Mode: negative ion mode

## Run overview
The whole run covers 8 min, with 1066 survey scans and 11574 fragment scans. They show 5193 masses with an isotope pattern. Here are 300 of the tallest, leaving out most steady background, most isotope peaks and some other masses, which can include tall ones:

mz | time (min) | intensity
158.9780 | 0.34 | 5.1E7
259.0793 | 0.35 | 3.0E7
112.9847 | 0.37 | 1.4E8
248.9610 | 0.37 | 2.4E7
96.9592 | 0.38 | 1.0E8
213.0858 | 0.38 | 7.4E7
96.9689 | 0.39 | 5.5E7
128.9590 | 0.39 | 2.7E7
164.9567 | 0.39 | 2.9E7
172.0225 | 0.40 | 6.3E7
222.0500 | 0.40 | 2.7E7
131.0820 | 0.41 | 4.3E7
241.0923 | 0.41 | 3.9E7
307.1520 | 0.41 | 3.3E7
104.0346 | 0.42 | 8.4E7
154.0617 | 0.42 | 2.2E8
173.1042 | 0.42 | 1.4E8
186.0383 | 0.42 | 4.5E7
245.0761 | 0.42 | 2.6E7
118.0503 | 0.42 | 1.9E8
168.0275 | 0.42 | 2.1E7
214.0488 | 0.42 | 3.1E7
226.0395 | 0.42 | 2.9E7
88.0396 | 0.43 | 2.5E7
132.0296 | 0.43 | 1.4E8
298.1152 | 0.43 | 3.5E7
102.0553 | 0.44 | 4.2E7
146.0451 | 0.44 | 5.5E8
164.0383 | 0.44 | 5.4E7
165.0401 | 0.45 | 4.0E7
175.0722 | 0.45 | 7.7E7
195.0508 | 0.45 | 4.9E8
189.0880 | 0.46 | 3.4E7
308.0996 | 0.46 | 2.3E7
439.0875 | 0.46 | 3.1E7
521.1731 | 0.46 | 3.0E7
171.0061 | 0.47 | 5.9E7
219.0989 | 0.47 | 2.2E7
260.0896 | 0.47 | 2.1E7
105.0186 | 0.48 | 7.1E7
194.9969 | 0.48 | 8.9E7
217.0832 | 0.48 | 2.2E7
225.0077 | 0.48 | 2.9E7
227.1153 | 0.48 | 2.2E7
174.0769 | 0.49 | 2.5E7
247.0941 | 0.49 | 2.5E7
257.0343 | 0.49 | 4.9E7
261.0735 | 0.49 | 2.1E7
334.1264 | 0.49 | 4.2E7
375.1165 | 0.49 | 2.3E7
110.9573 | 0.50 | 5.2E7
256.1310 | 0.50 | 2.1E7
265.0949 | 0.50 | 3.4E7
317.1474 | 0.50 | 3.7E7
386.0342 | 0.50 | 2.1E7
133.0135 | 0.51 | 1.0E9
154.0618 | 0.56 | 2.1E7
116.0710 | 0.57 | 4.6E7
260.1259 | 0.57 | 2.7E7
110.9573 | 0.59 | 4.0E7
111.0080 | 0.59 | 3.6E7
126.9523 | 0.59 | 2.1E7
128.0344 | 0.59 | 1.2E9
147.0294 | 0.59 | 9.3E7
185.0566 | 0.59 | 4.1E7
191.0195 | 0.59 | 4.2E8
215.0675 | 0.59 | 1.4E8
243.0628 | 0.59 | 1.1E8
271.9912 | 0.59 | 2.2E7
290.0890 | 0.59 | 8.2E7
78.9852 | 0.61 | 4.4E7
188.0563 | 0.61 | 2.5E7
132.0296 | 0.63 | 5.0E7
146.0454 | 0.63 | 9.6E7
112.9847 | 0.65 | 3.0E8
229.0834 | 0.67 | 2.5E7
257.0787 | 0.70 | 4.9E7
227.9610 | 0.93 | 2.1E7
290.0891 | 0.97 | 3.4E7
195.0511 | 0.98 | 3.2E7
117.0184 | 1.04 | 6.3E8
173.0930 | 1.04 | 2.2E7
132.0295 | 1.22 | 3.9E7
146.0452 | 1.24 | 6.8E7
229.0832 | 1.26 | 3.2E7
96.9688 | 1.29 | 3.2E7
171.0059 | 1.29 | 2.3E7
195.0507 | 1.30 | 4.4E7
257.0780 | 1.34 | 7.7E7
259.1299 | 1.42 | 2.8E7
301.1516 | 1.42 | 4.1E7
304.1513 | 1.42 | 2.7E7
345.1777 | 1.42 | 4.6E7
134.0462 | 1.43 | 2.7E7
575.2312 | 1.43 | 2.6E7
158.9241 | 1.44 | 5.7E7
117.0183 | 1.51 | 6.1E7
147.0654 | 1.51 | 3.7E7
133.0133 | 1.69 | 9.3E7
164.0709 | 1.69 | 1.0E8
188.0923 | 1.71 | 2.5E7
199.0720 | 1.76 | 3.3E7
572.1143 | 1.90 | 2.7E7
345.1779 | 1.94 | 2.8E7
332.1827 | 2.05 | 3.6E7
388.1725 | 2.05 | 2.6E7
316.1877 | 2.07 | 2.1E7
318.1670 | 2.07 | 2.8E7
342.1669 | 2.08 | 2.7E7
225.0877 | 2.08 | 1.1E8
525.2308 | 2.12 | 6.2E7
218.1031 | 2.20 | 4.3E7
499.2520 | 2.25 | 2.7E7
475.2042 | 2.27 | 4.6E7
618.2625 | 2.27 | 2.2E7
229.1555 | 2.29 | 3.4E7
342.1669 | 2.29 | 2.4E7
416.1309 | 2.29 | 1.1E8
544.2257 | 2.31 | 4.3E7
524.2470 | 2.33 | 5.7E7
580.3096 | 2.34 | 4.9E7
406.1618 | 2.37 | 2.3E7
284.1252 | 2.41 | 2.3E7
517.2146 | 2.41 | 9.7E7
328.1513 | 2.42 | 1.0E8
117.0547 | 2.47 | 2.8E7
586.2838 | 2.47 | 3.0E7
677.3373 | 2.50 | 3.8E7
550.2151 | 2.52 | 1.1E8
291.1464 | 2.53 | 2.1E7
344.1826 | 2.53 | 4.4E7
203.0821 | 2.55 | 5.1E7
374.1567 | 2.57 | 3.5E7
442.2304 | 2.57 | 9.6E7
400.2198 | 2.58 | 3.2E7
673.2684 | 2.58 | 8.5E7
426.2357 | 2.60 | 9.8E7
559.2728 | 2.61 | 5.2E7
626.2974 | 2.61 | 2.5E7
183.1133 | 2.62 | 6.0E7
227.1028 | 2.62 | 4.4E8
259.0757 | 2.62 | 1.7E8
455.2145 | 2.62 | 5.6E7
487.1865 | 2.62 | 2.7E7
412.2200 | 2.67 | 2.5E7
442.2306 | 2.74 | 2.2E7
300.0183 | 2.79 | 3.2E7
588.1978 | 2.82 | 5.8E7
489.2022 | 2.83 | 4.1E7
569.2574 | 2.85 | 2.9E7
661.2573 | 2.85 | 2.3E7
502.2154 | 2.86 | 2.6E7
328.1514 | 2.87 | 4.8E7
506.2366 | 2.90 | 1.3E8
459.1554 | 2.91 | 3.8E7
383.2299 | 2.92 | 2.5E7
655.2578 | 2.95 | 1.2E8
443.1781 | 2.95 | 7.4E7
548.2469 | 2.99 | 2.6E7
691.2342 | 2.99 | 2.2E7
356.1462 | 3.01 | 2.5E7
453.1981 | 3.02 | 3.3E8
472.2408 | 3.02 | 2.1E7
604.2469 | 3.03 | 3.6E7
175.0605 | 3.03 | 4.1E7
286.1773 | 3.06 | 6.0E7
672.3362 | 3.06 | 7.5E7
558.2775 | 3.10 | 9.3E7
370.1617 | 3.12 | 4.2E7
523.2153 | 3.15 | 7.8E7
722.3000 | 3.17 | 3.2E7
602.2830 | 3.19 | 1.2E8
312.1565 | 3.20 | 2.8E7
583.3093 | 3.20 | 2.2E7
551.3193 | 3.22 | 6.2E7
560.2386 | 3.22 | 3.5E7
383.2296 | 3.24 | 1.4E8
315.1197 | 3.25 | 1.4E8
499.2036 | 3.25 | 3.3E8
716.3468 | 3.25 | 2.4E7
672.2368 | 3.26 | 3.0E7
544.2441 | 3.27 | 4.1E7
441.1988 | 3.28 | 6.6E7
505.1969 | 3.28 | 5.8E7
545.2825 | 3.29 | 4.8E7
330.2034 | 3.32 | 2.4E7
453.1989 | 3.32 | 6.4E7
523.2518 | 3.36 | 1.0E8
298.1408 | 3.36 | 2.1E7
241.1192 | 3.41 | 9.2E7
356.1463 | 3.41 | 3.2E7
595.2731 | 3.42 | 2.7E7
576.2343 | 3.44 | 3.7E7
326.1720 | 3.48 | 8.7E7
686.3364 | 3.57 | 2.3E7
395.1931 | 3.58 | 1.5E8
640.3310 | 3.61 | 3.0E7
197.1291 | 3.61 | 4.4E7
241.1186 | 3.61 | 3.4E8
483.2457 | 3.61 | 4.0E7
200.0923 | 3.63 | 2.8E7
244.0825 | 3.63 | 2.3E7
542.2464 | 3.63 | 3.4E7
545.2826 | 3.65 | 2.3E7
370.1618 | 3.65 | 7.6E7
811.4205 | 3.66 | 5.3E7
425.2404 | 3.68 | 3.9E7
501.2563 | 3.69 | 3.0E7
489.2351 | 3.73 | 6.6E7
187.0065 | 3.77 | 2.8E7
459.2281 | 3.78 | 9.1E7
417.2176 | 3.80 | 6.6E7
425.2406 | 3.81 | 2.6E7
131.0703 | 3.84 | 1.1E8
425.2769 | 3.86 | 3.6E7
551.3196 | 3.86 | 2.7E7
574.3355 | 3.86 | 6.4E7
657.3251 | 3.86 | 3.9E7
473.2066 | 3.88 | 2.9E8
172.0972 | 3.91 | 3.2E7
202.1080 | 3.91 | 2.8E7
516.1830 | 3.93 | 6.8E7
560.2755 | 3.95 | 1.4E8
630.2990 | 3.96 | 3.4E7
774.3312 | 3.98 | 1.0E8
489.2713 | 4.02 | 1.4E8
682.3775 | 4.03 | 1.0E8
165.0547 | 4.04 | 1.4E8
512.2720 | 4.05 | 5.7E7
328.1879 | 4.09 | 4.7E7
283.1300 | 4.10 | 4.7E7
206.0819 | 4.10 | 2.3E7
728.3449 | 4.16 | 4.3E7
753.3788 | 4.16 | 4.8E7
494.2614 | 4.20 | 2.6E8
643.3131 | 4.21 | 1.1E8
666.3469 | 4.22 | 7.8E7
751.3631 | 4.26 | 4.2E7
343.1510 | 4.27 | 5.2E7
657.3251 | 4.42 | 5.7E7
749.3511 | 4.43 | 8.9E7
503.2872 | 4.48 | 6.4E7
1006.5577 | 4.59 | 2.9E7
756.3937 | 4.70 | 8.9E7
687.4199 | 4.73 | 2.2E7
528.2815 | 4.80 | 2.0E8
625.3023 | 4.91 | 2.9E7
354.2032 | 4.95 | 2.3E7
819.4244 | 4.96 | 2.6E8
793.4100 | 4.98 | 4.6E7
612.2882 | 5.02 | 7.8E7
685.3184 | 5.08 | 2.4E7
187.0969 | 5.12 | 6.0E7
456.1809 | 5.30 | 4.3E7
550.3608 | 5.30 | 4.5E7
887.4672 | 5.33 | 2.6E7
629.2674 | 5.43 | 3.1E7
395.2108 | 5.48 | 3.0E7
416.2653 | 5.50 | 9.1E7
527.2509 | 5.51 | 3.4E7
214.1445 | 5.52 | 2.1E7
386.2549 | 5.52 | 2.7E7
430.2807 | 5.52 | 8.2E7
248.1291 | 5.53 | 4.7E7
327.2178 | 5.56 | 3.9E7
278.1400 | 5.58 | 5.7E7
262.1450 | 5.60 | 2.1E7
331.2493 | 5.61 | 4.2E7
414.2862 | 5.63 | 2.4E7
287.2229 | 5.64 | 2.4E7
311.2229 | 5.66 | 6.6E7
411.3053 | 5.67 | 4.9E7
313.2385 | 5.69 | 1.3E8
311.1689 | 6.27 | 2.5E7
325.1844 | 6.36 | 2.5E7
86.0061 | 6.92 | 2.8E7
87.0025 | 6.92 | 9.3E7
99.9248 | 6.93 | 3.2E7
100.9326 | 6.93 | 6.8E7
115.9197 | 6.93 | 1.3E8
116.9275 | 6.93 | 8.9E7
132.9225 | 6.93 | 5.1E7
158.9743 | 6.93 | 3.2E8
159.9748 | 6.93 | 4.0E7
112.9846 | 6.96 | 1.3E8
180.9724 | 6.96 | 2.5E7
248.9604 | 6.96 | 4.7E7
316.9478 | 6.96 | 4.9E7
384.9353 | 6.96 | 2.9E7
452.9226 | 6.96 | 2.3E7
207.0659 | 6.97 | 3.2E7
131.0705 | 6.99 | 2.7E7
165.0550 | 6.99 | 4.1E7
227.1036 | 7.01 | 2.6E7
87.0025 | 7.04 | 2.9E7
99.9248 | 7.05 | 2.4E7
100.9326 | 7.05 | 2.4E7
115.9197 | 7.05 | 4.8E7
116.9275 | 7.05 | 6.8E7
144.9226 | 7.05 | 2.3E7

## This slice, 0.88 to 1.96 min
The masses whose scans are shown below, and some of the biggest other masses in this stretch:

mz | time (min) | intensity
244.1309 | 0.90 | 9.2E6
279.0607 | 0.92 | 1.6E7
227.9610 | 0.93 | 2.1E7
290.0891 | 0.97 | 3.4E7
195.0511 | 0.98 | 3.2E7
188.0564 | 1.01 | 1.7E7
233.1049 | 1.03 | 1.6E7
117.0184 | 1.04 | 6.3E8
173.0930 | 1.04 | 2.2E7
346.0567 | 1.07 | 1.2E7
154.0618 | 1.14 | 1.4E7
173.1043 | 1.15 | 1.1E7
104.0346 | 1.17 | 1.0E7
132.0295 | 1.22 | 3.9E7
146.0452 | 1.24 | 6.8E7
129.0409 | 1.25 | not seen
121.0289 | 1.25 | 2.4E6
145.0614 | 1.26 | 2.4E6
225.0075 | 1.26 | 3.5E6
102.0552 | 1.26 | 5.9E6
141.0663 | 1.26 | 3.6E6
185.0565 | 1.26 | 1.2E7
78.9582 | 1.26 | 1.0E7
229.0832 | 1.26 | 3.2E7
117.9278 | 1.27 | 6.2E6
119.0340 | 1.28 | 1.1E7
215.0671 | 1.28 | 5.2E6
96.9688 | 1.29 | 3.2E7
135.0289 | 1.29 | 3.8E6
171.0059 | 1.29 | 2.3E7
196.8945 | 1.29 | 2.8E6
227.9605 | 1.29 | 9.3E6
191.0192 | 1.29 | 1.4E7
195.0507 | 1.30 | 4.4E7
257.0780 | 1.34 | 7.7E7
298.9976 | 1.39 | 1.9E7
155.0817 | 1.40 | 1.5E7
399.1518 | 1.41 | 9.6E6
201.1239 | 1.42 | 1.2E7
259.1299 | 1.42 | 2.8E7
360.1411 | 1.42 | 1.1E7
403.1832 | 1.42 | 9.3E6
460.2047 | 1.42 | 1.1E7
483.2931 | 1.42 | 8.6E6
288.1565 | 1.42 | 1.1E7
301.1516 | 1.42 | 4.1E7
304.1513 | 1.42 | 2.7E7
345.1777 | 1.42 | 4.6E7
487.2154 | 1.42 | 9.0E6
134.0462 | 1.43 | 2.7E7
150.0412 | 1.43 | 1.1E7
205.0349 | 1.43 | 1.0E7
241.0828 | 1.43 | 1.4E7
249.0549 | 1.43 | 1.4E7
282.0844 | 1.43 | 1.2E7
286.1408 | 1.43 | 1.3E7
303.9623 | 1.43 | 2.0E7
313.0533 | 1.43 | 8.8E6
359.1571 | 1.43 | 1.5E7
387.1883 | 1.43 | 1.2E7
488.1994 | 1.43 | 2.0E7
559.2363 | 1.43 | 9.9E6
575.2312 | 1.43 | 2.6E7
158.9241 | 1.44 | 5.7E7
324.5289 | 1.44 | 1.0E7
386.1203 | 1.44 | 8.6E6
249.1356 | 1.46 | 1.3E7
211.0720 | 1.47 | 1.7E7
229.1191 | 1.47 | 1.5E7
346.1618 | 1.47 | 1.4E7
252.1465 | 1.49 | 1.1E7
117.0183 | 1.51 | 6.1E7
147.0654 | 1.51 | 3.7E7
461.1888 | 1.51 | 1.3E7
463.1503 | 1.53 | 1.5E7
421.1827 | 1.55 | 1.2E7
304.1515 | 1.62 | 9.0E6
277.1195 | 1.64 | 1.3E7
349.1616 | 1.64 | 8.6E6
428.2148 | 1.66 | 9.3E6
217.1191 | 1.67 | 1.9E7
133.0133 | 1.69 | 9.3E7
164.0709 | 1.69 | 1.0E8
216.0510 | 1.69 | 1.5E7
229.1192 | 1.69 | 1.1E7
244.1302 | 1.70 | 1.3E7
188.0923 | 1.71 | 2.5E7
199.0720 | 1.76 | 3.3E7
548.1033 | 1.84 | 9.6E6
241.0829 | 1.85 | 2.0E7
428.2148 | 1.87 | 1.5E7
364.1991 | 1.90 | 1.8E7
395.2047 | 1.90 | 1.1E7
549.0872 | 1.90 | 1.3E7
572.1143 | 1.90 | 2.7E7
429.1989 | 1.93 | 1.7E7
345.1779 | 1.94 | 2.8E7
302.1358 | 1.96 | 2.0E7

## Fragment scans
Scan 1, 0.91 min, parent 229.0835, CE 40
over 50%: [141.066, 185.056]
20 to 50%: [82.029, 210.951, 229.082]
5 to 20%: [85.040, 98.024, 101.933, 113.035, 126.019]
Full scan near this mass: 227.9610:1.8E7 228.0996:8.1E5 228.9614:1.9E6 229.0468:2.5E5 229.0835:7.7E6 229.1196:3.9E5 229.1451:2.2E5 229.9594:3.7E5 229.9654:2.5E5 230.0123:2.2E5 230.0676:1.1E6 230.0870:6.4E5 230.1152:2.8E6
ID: [M-H]- of C9H14N2O5; a weak lead is CC(O)C(NC(=O)C1CCC(=O)N1)C(=O)O or something close to it. Likely class: Carboxylic acids and derivatives.

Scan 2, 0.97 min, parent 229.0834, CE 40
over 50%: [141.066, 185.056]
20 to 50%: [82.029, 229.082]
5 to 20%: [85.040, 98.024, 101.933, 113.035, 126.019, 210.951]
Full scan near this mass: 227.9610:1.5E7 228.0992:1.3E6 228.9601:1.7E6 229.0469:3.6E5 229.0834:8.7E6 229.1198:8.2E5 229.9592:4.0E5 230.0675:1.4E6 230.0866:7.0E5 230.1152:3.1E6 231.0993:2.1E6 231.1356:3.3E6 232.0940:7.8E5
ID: [M-H]- of C9H14N2O5; a weak lead is CC(O)C(NC(=O)C1CCC(=O)N1)C(=O)O or something close to it. Likely class: Carboxylic acids and derivatives.

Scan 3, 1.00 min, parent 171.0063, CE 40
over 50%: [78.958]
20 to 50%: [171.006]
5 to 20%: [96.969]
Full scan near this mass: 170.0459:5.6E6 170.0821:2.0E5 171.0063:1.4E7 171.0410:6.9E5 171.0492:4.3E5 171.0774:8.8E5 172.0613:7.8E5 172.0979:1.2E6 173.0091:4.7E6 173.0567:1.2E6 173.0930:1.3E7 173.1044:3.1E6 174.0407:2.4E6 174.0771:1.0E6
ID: Fragments: 96.969 H2O4P-, 78.958 O3P-. Ion C3H8O6P-, likely [M-H]- of C3H9O6P; structure open.
Structure candidates for C3H9O6P [M-H]-, most likely first:
- 17% Glycerol 3-phosphate, O=P(O)(O)OCC(O)CO
- 17% Glycerol 2-phosphate, O=P(O)(O)OC(CO)CO
- 66% not listed

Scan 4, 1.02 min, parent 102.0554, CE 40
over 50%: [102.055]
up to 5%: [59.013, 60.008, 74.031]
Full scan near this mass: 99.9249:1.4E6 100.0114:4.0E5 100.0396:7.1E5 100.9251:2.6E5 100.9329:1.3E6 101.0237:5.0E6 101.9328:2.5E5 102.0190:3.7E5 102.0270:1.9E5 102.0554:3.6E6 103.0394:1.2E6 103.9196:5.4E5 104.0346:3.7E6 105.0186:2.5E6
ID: Ion C4H8NO2-, likely [M-H]- of C4H9NO2; structure open.
Structure candidates for C4H9NO2 [M-H]-, most likely first:
- 13% isopropylcarbamic acid, CC(C)NC(=O)O
- 7% propylcarbamic acid, CCCNC(=O)O
- 4% 1-nitrobutane, CCCC[N+](=O)[O-]
- 76% not listed

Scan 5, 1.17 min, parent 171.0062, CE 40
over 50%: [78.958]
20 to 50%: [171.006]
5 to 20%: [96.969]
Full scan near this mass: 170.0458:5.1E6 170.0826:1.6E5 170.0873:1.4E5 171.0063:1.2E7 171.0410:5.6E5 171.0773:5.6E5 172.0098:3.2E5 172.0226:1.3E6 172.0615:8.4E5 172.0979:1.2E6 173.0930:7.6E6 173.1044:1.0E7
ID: Assigned ions: 96.969 H2O4P-, 78.958 O3P-. Ion C3H8O6P-, likely [M-H]- of C3H9O6P; structure open.
Structure candidates for C3H9O6P [M-H]-, most likely first:
- 30% Glycerol 3-phosphate, O=P(O)(O)OCC(O)CO
- 23% Glycerol 2-phosphate, O=P(O)(O)OC(CO)CO
- 47% not listed

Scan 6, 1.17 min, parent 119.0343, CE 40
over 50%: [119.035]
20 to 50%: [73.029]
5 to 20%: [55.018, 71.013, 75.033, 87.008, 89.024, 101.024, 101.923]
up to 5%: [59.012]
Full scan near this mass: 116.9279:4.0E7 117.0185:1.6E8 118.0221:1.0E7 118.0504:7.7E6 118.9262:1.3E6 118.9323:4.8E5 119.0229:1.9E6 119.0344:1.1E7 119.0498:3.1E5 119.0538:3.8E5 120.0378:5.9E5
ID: Composition C4H7O4-; not identified further.

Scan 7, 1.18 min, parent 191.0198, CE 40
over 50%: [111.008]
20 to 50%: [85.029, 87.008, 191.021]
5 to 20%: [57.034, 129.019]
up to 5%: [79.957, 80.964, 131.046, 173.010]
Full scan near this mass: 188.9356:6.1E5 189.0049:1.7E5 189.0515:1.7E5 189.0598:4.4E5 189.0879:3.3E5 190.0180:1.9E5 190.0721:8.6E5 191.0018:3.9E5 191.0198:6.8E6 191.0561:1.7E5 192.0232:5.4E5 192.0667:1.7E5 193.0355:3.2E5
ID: Putatively Citric acid (C6H8O7, [M-H]-): O=C(O)CC(O)(CC(=O)O)C(=O)O

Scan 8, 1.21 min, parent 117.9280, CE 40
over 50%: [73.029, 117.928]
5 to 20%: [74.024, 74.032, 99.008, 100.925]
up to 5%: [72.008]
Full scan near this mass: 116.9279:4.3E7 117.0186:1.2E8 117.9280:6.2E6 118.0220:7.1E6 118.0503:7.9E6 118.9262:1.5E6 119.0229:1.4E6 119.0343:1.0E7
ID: No formula scored well. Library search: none. The spectrum may be mixed.

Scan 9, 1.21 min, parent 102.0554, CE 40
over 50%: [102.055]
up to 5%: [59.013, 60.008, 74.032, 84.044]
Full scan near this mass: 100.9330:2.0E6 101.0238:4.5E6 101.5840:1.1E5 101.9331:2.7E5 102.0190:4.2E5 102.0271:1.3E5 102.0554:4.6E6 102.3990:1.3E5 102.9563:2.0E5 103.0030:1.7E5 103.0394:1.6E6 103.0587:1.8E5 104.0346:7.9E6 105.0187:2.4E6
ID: Assigned ions: 84.044 C4H6NO-, 60.008 CH2NO2-, 59.013 C2H3O2-. Ion C4H8NO2-, likely [M-H]- of C4H9NO2; structure open.
Structure candidates for C4H9NO2 [M-H]-, most likely first:
- 13% isopropylcarbamic acid, CC(C)NC(=O)O
- 7% propylcarbamic acid, CCCNC(=O)O
- 4% 1-nitrobutane, CCCC[N+](=O)[O-]
- 76% not listed

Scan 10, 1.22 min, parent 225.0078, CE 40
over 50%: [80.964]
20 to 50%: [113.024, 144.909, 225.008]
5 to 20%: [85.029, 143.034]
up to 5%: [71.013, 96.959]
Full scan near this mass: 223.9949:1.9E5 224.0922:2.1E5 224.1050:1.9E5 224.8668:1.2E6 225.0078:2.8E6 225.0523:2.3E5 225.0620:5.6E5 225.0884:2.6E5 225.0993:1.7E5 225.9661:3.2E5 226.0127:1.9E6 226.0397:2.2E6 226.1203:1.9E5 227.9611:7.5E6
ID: By mass alone: 113.024 C5H5O3-, 85.029 C4H5O2-. Commonly read as 113.024 (hexuronic acid or hexose fragment), though other structures fit. No formula scored well. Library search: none.

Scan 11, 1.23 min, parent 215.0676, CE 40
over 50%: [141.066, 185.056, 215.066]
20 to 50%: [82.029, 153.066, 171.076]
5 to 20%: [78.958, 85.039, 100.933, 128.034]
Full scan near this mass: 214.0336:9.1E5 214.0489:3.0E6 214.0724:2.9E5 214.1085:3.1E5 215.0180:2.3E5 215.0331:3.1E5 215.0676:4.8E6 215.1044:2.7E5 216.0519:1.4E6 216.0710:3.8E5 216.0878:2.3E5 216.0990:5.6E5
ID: Losses from the precursor: CH2O to 185.056, CO2 to 171.076, C2H2O3 to 141.066. [M-H]- of C8H12N2O5; probably O=C1CCC(C(=O)NC(CO)C(=O)O)N1 or a near isomer. Likely class: Carboxylic acids and derivatives.

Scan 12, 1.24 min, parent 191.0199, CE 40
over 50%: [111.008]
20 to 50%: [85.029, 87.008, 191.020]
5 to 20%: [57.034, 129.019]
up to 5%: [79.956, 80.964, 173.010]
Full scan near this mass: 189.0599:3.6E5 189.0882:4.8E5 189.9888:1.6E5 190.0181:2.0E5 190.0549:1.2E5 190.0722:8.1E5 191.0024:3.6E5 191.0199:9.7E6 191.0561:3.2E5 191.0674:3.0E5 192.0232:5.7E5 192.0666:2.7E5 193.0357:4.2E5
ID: Fragments: 129.019 C5H5O4-, 111.008 C5H3O3-, 87.008 C3H3O3-, 85.029 C4H5O2-, 57.034 C3H5O-. [M-H]-, C6H8O7, C(O)(CC(=O)O)(CC(=O)O)C(=O)O, Citric acid [level 2] Regioisomers cannot be ruled out by MS2.

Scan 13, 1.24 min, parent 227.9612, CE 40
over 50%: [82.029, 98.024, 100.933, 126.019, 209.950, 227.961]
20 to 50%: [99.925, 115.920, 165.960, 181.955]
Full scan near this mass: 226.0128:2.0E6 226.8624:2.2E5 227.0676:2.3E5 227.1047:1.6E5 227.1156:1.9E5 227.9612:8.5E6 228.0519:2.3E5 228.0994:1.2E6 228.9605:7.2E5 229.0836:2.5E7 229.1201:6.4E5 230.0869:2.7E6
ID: Reads as inorganic or metal-containing ion.

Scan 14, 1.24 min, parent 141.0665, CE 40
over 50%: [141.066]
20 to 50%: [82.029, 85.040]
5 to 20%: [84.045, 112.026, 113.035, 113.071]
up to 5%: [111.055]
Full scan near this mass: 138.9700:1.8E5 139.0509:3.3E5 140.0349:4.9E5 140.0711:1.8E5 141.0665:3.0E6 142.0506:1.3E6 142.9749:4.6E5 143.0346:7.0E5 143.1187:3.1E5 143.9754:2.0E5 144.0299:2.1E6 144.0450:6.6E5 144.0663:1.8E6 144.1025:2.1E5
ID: This mass peaks at the same time as that of scan 1, which has this ion among its fragments, so it may be a piece formed before the scan. Without that clue: Losses from the precursor: CO to 113.071, C2H4 to 113.035, CH2O to 111.055. [M-H]- of C6H10N2O2; best candidate, uncertain: N-methyl-5-oxopyrrolidine-2-carboxamide, CNC(=O)C1CCC(=O)N1.
Structure candidates for C6H10N2O2 [M-H]-, most likely first:
- 57% N-methyl-5-oxopyrrolidine-2-carboxamide, CNC(=O)C1CCC(=O)N1
- 43% not listed

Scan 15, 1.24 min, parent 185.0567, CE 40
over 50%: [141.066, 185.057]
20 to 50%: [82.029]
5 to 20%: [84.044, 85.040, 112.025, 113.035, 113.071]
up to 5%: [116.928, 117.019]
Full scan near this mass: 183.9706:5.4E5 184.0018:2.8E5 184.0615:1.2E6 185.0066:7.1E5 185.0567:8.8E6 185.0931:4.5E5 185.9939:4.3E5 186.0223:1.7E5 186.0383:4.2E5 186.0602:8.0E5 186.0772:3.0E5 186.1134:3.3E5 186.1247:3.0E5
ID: This mass peaks at the same time as that of scan 1, which has this ion among its fragments, so it may be a piece formed before the scan. Without that clue: Peaks explained: 141.066 C6H9N2O2-, 85.040 C3H5N2O-, 82.029 C4H4NO-. Ion C7H9N2O4-, likely [M-H]- of C7H10N2O4; structure open. Likely class: Carboxylic acids and derivatives.
Structure candidates for C7H10N2O4 [M-H]-, most likely first:
- 19% Pyroglutamylglycine, O=C(O)CNC(=O)C1CCC(O)=N1
- 5% O=C(O)CCC1NC(=O)CNC1=O
- 76% not listed

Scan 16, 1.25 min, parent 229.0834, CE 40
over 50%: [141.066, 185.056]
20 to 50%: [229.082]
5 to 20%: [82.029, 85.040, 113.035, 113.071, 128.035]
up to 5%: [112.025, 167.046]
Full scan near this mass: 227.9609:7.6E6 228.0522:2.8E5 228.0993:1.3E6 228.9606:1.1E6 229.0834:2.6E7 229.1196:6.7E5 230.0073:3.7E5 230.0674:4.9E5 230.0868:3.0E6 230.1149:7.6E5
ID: [M-H]- of C9H14N2O5; probably CC(O)C(NC(=O)C1CCC(=O)N1)C(=O)O or a near isomer. Likely class: Carboxylic acids and derivatives.

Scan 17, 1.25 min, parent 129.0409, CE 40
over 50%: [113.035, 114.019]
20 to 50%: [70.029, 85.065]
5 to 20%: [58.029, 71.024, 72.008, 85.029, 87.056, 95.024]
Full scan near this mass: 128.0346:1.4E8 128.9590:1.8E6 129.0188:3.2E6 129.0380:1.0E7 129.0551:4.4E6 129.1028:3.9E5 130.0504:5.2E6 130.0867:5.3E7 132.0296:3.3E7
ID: By mass alone: 114.019 C4H4NO3-, 85.029 C4H5O2-, 72.008 C2H2NO2-, 71.024 C2H3N2O-, 70.029 C3H4NO-. No formula scored well. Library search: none. The spectrum may be mixed.

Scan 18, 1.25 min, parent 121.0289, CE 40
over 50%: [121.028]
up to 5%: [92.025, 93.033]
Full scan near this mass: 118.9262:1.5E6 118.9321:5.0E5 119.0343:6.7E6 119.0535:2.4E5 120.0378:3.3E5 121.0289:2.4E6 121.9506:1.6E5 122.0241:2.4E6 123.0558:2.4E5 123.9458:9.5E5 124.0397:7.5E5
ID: Ion C7H5O2-, likely [M-H]- of C7H6O2; structure open. Likely class: Organooxygen compounds.

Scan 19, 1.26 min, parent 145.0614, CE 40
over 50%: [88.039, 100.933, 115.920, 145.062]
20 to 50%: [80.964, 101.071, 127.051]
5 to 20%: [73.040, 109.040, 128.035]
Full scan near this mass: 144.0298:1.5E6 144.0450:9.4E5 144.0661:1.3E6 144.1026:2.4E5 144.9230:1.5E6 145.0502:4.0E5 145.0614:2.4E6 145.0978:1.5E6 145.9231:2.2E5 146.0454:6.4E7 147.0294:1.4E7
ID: Losses from the precursor: CO2 to 101.071. Ion C5H9N2O3-, likely [M-H]- of C5H10N2O3; structure open. The spectrum may be mixed.

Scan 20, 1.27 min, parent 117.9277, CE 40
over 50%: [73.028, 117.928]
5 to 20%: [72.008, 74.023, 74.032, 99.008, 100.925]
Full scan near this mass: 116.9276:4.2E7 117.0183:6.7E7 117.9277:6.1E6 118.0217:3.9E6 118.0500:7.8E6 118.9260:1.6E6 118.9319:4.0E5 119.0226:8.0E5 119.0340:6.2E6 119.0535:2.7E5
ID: No formula scored well. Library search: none. The spectrum may be mixed.

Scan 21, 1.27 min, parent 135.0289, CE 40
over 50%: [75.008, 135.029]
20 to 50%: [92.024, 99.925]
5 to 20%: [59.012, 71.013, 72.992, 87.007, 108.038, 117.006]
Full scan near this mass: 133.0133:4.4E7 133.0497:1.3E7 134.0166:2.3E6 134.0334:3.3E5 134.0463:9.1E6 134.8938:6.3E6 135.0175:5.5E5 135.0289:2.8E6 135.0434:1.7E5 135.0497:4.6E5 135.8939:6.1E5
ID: Assigned ions: 75.008 C2H3O3-, 72.992 C2HO3-, 71.013 C3H3O2-, 59.012 C2H3O2-. Composition C4H7O5-; not identified further.

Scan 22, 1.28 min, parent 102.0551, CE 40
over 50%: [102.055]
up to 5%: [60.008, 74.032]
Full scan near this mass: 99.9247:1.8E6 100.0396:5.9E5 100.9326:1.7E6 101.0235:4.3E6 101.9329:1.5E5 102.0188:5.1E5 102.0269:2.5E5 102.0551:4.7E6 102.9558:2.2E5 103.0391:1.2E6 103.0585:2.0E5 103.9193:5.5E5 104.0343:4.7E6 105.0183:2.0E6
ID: Losses from the precursor: C3H6 to 60.008. Ion C4H8NO2-, likely [M-H]- of C4H9NO2; structure open. A better scan would help confirm this.
Structure candidates for C4H9NO2 [M-H]-, most likely first:
- 27% N-(2-Hydroxyethyl)acetamide, CC(=O)NCCO
- 73% not listed

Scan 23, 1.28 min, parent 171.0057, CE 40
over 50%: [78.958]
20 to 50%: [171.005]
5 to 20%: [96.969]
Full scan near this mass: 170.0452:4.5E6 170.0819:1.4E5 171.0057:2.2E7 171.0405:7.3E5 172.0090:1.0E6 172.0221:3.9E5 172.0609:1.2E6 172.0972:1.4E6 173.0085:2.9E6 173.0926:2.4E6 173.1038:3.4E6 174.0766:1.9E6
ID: Ion C3H8O6P-, likely [M-H]- of C3H9O6P; structure open.
Structure candidates for C3H9O6P [M-H]-, most likely first:
- 30% Glycerol 3-phosphate, O=P(O)(O)OCC(O)CO
- 23% Glycerol 2-phosphate, O=P(O)(O)OC(CO)CO
- 47% not listed

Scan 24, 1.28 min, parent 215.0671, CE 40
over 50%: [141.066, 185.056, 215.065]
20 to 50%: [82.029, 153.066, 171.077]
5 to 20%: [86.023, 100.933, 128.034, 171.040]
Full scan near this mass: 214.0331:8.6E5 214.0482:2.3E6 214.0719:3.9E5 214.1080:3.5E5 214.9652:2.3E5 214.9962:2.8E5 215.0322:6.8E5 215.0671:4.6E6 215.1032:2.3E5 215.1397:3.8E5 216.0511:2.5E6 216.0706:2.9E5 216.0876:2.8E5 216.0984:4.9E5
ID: Losses from the precursor: CH2O to 185.056, CO2 to 171.077, C2H2O3 to 141.066, C5H7NO3 to 86.023. Fragment formulas: 185.056 C7H9N2O4-, 171.077 C7H11N2O3-, 153.066 C7H9N2O2-, 141.066 C6H9N2O2-, 128.034 C5H6NO3-, 82.029 C4H4NO-. [M-H]- of C8H12N2O5; a weak lead is O=C1CCC(C(=O)NC(CO)C(=O)O)N1 or something close to it. Likely class: Carboxylic acids and derivatives.

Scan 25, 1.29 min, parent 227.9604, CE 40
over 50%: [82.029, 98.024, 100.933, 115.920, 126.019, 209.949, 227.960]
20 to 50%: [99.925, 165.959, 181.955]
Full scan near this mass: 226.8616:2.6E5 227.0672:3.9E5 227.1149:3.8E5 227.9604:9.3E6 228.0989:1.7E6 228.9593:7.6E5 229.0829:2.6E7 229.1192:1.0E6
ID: Reads as inorganic or metal-containing ion.

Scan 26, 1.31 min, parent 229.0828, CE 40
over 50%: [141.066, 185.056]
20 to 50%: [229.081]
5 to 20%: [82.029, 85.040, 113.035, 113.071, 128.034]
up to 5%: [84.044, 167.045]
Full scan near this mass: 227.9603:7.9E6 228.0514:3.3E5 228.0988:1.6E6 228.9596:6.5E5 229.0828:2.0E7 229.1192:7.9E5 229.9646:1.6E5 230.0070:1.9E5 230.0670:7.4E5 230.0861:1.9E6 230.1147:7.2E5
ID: [M-H]- of C9H14N2O5; probably CC(O)C(NC(=O)C1CCC(=O)N1)C(=O)O or a near isomer. Likely class: Carboxylic acids and derivatives.

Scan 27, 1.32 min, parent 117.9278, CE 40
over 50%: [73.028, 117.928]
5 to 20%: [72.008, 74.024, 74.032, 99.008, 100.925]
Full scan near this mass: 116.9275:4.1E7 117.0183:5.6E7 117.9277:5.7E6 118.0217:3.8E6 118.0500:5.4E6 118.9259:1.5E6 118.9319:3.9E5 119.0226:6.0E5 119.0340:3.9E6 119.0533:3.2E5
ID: No formula scored well. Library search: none. The spectrum may be mixed.

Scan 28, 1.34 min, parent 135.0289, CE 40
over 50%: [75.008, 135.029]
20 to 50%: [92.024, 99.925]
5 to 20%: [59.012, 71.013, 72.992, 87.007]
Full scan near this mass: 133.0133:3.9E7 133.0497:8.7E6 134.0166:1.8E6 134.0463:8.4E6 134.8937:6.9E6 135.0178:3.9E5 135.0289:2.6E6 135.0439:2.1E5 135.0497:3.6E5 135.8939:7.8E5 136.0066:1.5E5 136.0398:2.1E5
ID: Composition C4H7O5-; not identified further.

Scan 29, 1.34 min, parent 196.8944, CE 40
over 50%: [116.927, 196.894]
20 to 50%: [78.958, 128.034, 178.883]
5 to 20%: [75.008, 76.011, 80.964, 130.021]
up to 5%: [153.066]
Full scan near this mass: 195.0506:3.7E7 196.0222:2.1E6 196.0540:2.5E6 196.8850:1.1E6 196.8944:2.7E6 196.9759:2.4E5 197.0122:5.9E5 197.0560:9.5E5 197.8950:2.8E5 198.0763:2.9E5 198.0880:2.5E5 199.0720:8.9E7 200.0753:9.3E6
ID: Losses from the precursor: H2O to 178.883, HPO3 to 116.927. No formula scored well. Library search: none. The spectrum may be mixed.

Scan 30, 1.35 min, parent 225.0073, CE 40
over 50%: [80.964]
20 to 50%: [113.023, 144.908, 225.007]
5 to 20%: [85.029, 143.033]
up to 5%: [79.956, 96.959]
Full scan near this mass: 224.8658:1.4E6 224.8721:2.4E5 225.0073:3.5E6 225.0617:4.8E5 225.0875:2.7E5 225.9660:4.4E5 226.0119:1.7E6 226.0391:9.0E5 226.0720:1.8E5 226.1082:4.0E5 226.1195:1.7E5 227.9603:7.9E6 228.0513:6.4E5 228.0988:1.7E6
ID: By mass alone: 113.023 C5H5O3-, 85.029 C4H5O2-. Commonly read as 113.023 (hexuronic acid or hexose fragment), though other structures fit. No formula scored well. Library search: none.

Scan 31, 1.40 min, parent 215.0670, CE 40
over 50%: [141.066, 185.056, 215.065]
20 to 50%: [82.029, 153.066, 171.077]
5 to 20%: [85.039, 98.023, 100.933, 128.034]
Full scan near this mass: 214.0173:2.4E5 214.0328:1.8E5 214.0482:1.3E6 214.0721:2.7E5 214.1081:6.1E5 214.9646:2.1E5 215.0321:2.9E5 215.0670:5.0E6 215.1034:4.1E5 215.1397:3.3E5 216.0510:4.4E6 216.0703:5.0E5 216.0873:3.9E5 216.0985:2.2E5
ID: Losses from the precursor: CH2O to 185.056, CO2 to 171.077, C2H2O3 to 141.066. [M-H]- of C8H12N2O5; probably O=C1CCC(C(=O)NC(CO)C(=O)O)N1 or a near isomer. Likely class: Carboxylic acids and derivatives.

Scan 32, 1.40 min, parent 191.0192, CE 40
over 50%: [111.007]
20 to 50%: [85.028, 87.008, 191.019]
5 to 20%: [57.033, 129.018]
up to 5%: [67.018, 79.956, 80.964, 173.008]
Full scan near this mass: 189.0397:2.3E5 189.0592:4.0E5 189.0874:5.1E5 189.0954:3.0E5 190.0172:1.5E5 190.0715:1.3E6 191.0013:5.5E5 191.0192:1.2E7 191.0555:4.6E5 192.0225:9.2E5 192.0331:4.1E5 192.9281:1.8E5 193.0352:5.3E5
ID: Level 2: Citric acid | C6H8O7 | [M-H]- | OC(=O)C(O)(CC(=O)O)CC(=O)O

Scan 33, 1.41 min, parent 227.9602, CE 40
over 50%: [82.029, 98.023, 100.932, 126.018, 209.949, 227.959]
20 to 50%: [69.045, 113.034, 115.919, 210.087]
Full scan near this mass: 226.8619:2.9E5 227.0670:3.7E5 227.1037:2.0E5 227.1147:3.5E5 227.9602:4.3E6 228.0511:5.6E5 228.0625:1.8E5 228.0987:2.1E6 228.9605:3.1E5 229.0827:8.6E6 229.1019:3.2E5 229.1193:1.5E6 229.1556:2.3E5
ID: Reads as inorganic or metal-containing ion.

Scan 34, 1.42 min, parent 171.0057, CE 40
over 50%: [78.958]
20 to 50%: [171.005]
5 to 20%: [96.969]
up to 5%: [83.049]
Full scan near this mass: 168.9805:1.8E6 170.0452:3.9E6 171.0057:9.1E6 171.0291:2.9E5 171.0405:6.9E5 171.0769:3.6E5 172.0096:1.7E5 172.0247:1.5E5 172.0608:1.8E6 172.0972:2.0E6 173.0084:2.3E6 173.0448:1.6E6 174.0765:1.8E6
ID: Ion C3H8O6P-, likely [M-H]- of C3H9O6P; structure open. A better scan would help confirm this.
Structure candidates for C3H9O6P [M-H]-, most likely first:
- 48% Glycerol 3-phosphate, O=P(O)(O)OCC(O)CO
- 20% Glycerol 2-phosphate, O=P(O)(O)OC(CO)CO
- 32% not listed

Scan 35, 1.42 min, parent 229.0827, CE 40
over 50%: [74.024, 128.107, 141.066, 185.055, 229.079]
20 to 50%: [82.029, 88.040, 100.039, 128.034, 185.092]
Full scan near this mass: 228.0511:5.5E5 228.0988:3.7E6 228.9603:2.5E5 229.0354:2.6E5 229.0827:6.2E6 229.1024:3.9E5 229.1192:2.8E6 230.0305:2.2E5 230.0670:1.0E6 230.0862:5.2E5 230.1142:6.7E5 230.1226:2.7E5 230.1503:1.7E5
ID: Assigned ions: 185.055 C7H9N2O4-, 141.066 C6H9N2O2-, 128.034 C5H6NO3-, 74.024 C2H4NO2-. Composition C9H13N2O5-; not identified further. Likely class: Carboxylic acids and derivatives.

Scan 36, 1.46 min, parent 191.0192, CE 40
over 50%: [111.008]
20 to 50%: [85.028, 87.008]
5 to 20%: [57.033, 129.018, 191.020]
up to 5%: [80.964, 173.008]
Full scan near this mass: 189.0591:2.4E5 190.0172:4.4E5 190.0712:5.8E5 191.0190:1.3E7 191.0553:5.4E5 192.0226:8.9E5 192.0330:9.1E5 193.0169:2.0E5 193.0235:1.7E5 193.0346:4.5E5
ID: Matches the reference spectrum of Citric acid. Formula C6H8O7, ion [M-H]-, structure O=C(O)CC(O)(CC(=O)O)C(=O)O. Class: Organic acids and derivatives / Carboxylic acids and derivatives.

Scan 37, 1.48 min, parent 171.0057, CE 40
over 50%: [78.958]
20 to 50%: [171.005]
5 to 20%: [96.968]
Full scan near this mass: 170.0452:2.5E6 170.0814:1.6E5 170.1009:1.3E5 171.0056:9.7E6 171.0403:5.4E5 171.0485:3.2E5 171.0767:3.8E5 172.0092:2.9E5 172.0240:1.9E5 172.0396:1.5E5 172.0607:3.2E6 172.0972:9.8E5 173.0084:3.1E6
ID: Fragments: 96.968 H2O4P-, 78.958 O3P-. Ion C3H8O6P-, likely [M-H]- of C3H9O6P; structure open.
Structure candidates for C3H9O6P [M-H]-, most likely first:
- 30% Glycerol 3-phosphate, O=P(O)(O)OCC(O)CO
- 23% Glycerol 2-phosphate, O=P(O)(O)OC(CO)CO
- 47% not listed

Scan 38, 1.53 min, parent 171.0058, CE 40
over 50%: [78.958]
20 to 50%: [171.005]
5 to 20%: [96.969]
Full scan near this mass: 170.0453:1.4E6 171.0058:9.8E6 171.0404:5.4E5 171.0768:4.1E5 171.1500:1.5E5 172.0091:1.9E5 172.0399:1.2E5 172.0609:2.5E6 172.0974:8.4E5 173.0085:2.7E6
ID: Ion C3H8O6P-, likely [M-H]- of C3H9O6P; structure open.
Structure candidates for C3H9O6P [M-H]-, most likely first:
- 18% Glycerol 3-phosphate, O=P(O)(O)OCC(O)CO
- 18% Glycerol 2-phosphate, O=P(O)(O)OC(CO)CO
- 64% not listed

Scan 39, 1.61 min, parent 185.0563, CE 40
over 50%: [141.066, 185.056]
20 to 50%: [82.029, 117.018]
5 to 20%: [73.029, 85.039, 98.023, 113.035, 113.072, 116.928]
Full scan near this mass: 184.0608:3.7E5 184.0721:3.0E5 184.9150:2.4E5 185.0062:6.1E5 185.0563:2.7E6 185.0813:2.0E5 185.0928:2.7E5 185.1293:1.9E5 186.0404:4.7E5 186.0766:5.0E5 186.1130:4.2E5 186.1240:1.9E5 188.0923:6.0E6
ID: This mass peaks at the same time as that of scan 16, whose fragments include this mass, so it may be a piece broken off in the ion source. Without that clue: Composition C7H9N2O4-; not identified further. Likely class: Carboxylic acids and derivatives. Possibly formed in the source.

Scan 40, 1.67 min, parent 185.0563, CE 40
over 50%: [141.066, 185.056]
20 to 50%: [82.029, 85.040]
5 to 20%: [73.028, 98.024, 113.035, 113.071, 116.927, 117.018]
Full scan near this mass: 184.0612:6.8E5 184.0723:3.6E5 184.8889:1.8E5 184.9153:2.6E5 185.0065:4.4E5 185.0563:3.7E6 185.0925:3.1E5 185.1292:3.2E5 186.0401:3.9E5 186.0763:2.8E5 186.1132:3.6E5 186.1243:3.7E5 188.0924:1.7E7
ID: This mass peaks at the same time as that of scan 16, whose fragments include this mass, so it may be a piece broken off in the ion source. From this scan alone: Composition C7H9N2O4-; not identified further. Possibly formed in the source.

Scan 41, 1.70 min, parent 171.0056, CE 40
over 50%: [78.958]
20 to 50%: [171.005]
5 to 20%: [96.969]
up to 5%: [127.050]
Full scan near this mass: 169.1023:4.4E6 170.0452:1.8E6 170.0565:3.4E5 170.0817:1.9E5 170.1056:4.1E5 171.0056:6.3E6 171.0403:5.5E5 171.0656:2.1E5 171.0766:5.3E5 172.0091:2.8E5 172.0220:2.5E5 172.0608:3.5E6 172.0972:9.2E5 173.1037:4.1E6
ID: Ion C3H8O6P-, likely [M-H]- of C3H9O6P; structure open.
Structure candidates for C3H9O6P [M-H]-, most likely first:
- 18% Glycerol 3-phosphate, O=P(O)(O)OCC(O)CO
- 18% Glycerol 2-phosphate, O=P(O)(O)OC(CO)CO
- 64% not listed

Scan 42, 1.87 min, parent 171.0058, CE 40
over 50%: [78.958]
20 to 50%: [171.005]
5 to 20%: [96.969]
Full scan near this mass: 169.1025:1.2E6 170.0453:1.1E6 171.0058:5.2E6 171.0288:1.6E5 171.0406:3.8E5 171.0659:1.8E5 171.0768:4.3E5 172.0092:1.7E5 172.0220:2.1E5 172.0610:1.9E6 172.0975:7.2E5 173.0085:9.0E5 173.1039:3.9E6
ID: Ion C3H8O6P-, likely [M-H]- of C3H9O6P; structure open.
Structure candidates for C3H9O6P [M-H]-, most likely first:
- 22% Glycerol 3-phosphate, O=P(O)(O)OCC(O)CO
- 18% Glycerol 2-phosphate, O=P(O)(O)OC(CO)CO
- 60% not listed

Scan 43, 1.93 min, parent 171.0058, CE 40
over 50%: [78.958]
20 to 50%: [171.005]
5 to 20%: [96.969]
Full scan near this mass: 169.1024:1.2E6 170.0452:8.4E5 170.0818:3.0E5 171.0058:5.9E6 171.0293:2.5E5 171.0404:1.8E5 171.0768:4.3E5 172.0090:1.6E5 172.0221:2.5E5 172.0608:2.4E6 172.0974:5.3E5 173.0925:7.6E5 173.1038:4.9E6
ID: Assigned ions: 96.969 H2O4P-, 78.958 O3P-. Ion C3H8O6P-, likely [M-H]- of C3H9O6P; structure open.
Structure candidates for C3H9O6P [M-H]-, most likely first:
- 22% Glycerol 3-phosphate, O=P(O)(O)OCC(O)CO
- 18% Glycerol 2-phosphate, O=P(O)(O)OC(CO)CO
- 60% not listed

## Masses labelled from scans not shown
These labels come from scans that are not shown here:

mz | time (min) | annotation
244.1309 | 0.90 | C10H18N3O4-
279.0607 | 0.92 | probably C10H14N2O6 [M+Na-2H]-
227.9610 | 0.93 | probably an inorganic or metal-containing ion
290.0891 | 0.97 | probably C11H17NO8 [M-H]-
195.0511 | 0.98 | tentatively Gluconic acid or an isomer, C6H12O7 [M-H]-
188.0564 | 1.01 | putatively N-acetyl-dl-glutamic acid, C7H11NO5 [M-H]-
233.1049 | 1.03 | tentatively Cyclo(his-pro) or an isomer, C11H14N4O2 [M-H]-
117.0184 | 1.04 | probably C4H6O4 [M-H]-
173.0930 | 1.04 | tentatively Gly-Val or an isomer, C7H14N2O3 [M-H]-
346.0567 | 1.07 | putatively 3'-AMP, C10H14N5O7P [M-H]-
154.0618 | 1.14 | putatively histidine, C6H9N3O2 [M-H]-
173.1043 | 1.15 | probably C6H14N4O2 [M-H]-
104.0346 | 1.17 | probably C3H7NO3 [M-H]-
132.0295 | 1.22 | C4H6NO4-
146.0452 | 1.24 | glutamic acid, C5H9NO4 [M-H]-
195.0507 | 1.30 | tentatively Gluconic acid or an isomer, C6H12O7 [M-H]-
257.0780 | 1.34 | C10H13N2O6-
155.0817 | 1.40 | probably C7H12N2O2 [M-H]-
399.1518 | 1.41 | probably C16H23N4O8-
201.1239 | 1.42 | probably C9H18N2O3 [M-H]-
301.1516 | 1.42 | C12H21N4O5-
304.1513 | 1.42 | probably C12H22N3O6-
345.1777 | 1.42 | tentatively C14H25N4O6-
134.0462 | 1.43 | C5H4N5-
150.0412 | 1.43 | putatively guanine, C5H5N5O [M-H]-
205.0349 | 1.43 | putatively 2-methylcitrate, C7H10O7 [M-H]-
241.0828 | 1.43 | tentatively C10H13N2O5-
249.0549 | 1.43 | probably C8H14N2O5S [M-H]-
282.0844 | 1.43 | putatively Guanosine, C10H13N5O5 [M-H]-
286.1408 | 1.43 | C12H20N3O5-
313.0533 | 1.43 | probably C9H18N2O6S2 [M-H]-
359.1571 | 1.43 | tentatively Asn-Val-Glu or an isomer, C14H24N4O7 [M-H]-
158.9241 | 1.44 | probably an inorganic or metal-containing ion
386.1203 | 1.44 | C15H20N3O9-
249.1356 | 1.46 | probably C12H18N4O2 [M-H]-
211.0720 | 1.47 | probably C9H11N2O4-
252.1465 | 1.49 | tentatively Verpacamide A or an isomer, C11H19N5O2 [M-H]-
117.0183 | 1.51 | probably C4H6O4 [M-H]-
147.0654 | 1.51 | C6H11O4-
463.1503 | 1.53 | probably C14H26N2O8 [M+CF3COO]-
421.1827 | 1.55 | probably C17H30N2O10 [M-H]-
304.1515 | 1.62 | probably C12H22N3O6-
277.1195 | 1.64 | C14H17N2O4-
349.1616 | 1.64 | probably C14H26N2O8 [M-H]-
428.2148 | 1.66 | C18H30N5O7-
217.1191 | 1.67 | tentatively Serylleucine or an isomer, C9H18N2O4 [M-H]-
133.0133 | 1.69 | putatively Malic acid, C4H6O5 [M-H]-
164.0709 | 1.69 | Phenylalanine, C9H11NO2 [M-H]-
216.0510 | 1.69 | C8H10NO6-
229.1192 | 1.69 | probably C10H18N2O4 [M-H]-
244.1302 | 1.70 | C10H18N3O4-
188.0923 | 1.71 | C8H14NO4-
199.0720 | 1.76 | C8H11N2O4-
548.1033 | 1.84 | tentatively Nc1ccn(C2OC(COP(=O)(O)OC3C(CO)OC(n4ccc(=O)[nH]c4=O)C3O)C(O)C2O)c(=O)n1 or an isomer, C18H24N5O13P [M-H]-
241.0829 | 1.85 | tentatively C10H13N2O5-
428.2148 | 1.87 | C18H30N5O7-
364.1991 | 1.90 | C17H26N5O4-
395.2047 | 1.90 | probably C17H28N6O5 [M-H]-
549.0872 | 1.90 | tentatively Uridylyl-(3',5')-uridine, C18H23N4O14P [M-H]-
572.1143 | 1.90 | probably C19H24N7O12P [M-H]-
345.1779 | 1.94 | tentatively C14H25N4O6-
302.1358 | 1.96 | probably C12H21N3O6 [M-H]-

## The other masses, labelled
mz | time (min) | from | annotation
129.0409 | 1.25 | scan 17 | unknown
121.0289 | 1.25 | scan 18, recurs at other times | probably C7H6O2 [M-H]- (perhaps background, or a peak's tail)
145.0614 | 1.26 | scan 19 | probably C5H10N2O3 [M-H]- (the spectrum may be mixed)
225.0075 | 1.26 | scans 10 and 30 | unknown
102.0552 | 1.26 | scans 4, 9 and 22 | probably C4H9NO2 [M-H]-
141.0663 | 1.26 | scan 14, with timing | tentatively N-methyl-5-oxopyrrolidine-2-carboxamide, C6H10N2O2 [M-H]-, though it may just be an in-source fragment of the molecule that gives 229.0832 (likely CC(O)C(NC(=O)C1CCC(=O)N1)C(=O)O or an isomer)
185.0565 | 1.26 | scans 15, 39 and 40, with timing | C7H9N2O4-, probably an in-source fragment of the molecule that gives 229.0832 (likely CC(O)C(NC(=O)C1CCC(=O)N1)C(=O)O or an isomer)
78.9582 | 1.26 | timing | probably an in-source fragment of the molecule that gives 171.0059 (C3H9O6P)
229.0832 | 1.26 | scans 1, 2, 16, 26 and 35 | likely CC(O)C(NC(=O)C1CCC(=O)N1)C(=O)O or an isomer, C9H14N2O5 [M-H]-
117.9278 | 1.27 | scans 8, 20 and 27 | unknown
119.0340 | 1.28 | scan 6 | C4H7O4-
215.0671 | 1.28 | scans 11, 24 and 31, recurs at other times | likely O=C1CCC(C(=O)NC(CO)C(=O)O)N1 or an isomer, C8H12N2O5 [M-H]- (perhaps background, or a peak's tail)
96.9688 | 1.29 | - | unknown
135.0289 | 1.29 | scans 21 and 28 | C4H7O5-
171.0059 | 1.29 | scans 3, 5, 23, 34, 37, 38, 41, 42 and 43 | probably C3H9O6P [M-H]-
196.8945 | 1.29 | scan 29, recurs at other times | unknown (perhaps background, or a peak's tail)
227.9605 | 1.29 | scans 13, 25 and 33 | probably an inorganic or metal-containing ion
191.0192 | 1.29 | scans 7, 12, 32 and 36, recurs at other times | putatively Citric acid, C6H8O7 [M-H]- (perhaps background, or a peak's tail)
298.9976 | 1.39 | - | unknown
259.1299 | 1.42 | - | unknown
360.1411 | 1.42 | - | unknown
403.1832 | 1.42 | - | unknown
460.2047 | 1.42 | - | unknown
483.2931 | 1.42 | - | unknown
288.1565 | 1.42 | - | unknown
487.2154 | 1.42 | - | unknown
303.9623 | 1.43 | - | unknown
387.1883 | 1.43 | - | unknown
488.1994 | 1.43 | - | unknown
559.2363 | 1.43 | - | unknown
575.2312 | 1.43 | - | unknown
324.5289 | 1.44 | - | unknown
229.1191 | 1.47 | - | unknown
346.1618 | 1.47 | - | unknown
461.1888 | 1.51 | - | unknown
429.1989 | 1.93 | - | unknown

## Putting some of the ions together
- At 1.26 min, 2 masses probably come from one molecule, likely CC(O)C(NC(=O)C1CCC(=O)N1)C(=O)O or an isomer (C9H14N2O5): 229.0832 [M-H]- and 185.0565 fragment.
- At 1.29 min, 2 masses probably come from one molecule, C3H9O6P: 171.0059 [M-H]- and 78.9582 fragment.